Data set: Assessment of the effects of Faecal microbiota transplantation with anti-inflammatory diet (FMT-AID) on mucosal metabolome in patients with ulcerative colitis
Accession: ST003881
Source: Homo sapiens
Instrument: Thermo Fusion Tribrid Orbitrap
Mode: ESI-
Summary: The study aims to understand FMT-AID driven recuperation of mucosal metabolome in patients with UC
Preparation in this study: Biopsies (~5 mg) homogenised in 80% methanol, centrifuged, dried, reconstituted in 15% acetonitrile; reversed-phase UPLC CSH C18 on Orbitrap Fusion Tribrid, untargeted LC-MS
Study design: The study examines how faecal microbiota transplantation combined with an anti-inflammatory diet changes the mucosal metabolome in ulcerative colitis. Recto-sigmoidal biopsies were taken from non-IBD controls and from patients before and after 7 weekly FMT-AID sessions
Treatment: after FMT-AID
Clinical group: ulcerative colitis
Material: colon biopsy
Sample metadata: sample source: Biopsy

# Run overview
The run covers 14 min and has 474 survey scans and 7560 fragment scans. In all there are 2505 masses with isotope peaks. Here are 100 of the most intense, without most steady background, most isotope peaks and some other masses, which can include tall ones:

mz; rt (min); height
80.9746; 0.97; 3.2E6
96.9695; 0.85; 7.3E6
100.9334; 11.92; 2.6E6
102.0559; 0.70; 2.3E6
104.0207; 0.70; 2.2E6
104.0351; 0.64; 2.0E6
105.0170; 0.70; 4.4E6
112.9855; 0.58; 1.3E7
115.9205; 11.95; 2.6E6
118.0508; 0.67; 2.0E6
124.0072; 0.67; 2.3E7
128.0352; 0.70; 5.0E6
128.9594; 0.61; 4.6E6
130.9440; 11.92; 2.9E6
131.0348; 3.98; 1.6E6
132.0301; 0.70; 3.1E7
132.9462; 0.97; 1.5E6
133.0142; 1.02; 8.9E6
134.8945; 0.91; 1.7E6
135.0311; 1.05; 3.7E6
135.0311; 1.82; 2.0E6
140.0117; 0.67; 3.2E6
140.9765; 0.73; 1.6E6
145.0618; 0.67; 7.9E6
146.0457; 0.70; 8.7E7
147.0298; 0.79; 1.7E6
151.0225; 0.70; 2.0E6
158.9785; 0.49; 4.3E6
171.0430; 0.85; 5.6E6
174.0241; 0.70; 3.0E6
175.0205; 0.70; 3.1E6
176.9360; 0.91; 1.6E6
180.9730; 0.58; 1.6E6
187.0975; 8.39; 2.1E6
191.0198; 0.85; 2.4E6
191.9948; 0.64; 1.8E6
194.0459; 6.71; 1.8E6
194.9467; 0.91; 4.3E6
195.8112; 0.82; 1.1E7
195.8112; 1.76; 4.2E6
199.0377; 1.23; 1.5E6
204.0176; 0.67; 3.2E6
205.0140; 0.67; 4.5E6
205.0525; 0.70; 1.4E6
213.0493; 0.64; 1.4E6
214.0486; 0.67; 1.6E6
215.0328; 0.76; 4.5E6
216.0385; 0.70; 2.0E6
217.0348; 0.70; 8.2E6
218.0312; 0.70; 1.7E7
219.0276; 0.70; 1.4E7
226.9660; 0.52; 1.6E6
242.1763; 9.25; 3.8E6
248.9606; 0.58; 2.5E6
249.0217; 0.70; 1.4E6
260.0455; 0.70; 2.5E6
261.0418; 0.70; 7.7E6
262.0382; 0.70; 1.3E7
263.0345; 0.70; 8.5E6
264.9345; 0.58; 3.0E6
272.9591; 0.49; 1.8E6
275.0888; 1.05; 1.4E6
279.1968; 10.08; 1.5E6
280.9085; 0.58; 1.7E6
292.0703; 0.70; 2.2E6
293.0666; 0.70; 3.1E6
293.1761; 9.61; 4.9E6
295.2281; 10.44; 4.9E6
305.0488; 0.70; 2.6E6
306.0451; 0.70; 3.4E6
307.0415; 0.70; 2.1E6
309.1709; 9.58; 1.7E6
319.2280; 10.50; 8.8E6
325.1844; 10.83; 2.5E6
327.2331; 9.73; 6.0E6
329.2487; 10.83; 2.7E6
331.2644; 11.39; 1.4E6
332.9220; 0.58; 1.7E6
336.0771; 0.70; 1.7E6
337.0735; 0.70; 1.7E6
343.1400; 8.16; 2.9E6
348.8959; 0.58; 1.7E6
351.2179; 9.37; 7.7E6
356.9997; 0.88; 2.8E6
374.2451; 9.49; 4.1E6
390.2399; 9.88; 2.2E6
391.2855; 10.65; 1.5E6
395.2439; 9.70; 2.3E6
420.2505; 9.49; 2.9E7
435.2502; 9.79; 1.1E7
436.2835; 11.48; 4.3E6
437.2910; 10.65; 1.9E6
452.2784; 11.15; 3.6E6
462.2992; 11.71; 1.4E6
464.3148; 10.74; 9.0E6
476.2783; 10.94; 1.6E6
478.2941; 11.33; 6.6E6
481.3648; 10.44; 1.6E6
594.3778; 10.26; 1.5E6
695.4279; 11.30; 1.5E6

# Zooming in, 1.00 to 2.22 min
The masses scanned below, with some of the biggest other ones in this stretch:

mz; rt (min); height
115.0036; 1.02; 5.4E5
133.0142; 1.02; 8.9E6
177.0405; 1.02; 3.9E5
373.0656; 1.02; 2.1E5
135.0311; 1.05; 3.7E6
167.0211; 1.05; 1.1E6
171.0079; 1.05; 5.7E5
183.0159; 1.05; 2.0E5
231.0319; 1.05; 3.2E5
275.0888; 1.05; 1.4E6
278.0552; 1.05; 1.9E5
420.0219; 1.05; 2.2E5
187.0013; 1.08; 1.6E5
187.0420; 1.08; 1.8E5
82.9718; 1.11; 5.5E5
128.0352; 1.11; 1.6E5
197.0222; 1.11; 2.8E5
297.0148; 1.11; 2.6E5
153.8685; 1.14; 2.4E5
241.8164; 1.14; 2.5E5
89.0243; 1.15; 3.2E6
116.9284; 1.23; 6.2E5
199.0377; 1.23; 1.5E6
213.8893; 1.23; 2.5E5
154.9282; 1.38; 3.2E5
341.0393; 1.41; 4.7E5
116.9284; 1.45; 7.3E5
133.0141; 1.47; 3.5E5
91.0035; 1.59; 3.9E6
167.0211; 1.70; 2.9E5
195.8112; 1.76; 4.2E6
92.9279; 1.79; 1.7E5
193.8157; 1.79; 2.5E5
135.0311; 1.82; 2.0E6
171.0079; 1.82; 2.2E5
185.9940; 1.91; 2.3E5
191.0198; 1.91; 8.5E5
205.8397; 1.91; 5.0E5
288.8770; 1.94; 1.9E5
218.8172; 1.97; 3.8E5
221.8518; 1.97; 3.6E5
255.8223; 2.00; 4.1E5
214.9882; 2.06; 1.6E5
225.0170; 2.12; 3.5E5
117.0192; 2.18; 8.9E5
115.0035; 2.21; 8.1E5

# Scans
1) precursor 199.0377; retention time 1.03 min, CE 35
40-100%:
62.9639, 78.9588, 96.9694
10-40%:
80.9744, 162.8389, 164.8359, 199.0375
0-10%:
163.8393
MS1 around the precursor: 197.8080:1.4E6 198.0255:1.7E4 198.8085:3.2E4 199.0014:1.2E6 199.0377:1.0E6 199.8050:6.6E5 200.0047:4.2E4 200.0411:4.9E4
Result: C5H12O6P-; most likely C5H13O6P as [M-H]-. No structure assigned. The spectrum may be mixed.
Peak assignments: 199.0375 precursor | 96.9694 H2O4P- | 80.9744 H2O3P- | 78.9588 O3P-
Chance of each structure for C5H13O6P [M-H]-: OCC(CO)(CO)COP(O)O, p=0.18 | [(2R,3S)-2,3,4-trihydroxypentyl] dihydrogen phosphite, CC(O)C(O)C(O)COP(O)O, p=0.06 | none of these, p=0.76

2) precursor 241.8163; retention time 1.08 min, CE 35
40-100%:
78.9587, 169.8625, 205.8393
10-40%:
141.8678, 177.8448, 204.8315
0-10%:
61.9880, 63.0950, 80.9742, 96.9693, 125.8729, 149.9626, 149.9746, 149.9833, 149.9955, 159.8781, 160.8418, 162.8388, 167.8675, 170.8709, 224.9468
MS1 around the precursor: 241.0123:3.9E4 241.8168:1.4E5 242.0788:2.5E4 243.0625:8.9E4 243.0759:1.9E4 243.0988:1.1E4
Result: Likely inorganic or metal-containing ion.

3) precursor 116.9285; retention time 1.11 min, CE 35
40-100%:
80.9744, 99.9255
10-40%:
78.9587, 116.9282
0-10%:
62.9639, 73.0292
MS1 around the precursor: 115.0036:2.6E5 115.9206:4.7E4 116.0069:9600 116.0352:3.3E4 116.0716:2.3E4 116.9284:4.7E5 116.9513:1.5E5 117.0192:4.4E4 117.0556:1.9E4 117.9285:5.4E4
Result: Likely inorganic or metal-containing ion.

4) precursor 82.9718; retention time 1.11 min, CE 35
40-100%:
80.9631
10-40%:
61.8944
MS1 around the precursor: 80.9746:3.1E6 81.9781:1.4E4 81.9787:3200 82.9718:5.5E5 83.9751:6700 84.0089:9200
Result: Likely inorganic or metal-containing ion. A better scan would help confirm this.

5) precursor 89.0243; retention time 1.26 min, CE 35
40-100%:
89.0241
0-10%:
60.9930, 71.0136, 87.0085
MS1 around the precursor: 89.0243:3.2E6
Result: The ion is C3H5O3-. Possibly formed in the source.
Peak assignments: 89.0241 precursor | 71.0136 C3H3O2- | 60.9930 CHO3-

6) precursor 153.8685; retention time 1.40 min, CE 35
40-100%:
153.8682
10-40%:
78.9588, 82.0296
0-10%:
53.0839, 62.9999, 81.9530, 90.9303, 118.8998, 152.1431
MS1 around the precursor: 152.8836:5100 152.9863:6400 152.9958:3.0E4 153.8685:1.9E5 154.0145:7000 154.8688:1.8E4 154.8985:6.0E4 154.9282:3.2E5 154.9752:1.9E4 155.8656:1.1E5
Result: Likely inorganic or metal-containing ion. A better scan would help confirm this.

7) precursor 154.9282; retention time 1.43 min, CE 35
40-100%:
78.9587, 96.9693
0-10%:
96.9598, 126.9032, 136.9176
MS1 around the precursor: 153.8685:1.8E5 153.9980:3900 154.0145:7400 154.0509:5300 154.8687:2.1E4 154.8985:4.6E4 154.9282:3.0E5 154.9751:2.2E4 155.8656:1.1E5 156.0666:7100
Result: Likely inorganic or metal-containing ion.

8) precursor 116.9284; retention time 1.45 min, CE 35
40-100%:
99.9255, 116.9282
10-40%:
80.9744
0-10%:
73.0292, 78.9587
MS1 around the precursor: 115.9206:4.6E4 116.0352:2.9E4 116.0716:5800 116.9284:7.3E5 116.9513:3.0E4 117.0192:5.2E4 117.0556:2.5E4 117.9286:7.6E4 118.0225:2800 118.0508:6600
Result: Likely inorganic or metal-containing ion.

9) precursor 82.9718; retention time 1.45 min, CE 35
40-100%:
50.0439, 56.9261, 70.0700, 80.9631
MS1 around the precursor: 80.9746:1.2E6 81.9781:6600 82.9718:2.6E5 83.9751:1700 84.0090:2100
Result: Likely inorganic or metal-containing ion. A better scan would help confirm this.

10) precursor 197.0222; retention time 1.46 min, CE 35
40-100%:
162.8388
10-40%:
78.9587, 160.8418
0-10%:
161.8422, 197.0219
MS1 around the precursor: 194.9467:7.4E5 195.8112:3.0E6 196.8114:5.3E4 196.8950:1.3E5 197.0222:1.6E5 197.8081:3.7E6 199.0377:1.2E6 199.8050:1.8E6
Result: Likely inorganic or metal-containing ion. The spectrum may be mixed.

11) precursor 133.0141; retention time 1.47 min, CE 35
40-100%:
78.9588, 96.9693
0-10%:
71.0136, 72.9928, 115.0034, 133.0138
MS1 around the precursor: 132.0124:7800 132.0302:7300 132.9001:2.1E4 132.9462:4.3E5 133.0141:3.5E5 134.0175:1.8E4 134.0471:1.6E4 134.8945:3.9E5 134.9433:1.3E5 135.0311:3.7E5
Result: The ion is C4H5O5-. Some main peaks are unassigned, so the spectrum may be mixed. The spectrum may be mixed.

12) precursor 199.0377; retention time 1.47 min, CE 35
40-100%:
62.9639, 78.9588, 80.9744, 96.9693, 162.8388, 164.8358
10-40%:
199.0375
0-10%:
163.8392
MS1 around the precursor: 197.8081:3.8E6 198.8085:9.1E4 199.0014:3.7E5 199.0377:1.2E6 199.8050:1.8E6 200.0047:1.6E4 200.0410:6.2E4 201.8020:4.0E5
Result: C5H12O6P-; most likely C5H13O6P as [M-H]-. No structure assigned.
Peak assignments: 199.0375 precursor | 96.9693 H2O4P- | 80.9744 H2O3P- | 78.9588 O3P-
Chance of each structure for C5H13O6P [M-H]-: OCC(CO)(CO)COP(O)O, p=0.19 | [(2R,3S)-2,3,4-trihydroxypentyl] dihydrogen phosphite, CC(O)C(O)C(O)COP(O)O, p=0.06 | none of these, p=0.75

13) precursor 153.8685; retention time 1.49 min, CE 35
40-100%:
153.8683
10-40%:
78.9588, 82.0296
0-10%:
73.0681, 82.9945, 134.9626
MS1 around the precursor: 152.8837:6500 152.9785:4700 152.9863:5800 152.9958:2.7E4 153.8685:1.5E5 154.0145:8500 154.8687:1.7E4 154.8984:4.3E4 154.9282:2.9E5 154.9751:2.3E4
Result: Likely inorganic or metal-containing ion. A better scan would help confirm this.

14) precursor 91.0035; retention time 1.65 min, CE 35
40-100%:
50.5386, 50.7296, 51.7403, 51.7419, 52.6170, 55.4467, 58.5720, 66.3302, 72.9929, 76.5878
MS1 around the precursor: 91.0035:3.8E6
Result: The ion is C2H3O4-. A better scan would help confirm this. Some main peaks are unassigned, so the spectrum may be mixed.

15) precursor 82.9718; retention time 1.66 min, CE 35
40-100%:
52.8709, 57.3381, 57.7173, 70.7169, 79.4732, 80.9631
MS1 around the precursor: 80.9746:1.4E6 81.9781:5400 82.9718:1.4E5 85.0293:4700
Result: Likely inorganic or metal-containing ion. A better scan would help confirm this.

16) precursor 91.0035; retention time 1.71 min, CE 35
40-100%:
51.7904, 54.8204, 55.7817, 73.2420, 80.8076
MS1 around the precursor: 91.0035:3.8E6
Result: The ion is C2H3O4-. A better scan would help confirm this. Some main peaks are unassigned, so the spectrum may be mixed.

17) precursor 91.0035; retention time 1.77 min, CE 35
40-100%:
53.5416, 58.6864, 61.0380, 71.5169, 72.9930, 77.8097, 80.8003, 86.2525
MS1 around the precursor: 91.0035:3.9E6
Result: The ion is C2H3O4-. A better scan would help confirm this. Some main peaks are unassigned, so the spectrum may be mixed.

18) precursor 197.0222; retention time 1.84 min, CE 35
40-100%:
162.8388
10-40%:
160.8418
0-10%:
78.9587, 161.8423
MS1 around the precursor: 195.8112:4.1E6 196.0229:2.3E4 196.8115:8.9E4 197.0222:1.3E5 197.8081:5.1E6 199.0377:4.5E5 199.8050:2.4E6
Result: Likely inorganic or metal-containing ion. The spectrum may be mixed.

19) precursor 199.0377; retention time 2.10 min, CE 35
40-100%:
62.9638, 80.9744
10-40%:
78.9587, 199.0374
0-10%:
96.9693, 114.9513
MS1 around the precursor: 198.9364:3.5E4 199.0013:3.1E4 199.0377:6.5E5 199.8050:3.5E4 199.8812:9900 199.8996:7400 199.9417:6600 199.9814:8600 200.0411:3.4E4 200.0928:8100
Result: The ion is C5H12O6P-.
Peak assignments: 199.0374 precursor | 96.9693 H2O4P- | 80.9744 H2O3P- | 78.9587 O3P-

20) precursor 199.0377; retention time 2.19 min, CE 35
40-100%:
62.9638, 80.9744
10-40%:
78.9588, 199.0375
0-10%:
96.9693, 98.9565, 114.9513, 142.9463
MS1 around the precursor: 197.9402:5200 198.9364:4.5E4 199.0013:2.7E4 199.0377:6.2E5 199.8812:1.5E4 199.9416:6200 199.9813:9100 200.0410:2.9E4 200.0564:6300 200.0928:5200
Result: The ion is C5H12O6P-.
Peak assignments: 199.0375 precursor | 96.9693 H2O4P- | 80.9744 H2O3P- | 78.9588 O3P-

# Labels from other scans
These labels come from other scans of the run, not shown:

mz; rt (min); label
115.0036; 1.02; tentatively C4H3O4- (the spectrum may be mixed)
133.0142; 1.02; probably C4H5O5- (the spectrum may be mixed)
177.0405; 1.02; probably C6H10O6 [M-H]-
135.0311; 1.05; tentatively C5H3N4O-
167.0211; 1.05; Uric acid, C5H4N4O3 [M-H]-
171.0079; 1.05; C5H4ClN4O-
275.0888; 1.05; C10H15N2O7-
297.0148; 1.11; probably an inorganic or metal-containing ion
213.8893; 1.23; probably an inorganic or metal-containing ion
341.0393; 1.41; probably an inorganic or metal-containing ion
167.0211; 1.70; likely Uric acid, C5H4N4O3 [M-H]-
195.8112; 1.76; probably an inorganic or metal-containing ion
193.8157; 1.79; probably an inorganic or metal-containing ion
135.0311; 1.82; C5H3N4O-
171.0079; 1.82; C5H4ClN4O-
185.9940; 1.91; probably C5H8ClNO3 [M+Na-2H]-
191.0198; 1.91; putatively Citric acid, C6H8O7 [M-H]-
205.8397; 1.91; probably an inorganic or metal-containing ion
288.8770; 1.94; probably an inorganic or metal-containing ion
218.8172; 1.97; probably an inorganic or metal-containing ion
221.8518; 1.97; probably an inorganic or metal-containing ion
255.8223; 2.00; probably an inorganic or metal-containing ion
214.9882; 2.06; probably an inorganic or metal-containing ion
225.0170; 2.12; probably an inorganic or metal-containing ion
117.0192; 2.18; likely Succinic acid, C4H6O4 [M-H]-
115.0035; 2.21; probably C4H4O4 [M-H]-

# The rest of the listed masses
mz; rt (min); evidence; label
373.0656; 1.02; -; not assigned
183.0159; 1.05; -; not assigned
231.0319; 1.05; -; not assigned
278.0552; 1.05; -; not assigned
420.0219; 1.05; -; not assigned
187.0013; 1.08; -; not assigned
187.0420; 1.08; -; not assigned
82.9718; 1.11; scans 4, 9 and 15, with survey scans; probably an isotope peak of 80.9746
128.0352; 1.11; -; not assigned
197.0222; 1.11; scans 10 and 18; probably an inorganic or metal-containing ion
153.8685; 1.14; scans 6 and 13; probably an inorganic or metal-containing ion
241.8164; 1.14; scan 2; probably an inorganic or metal-containing ion
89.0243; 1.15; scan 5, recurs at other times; C3H5O3- (perhaps background, or a peak's tail)
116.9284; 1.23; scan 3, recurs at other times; probably an inorganic or metal-containing ion (perhaps background, or a peak's tail)
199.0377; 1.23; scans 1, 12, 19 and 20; probably C5H13O6P [M-H]- (the spectrum may be mixed)
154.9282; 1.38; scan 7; probably an inorganic or metal-containing ion
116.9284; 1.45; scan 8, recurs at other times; probably an inorganic or metal-containing ion (perhaps background, or a peak's tail)
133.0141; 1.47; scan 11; probably C4H5O5- (the spectrum may be mixed)
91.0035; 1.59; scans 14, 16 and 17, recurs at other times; probably C2H3O4- (the spectrum may be mixed) (perhaps background, or a peak's tail)
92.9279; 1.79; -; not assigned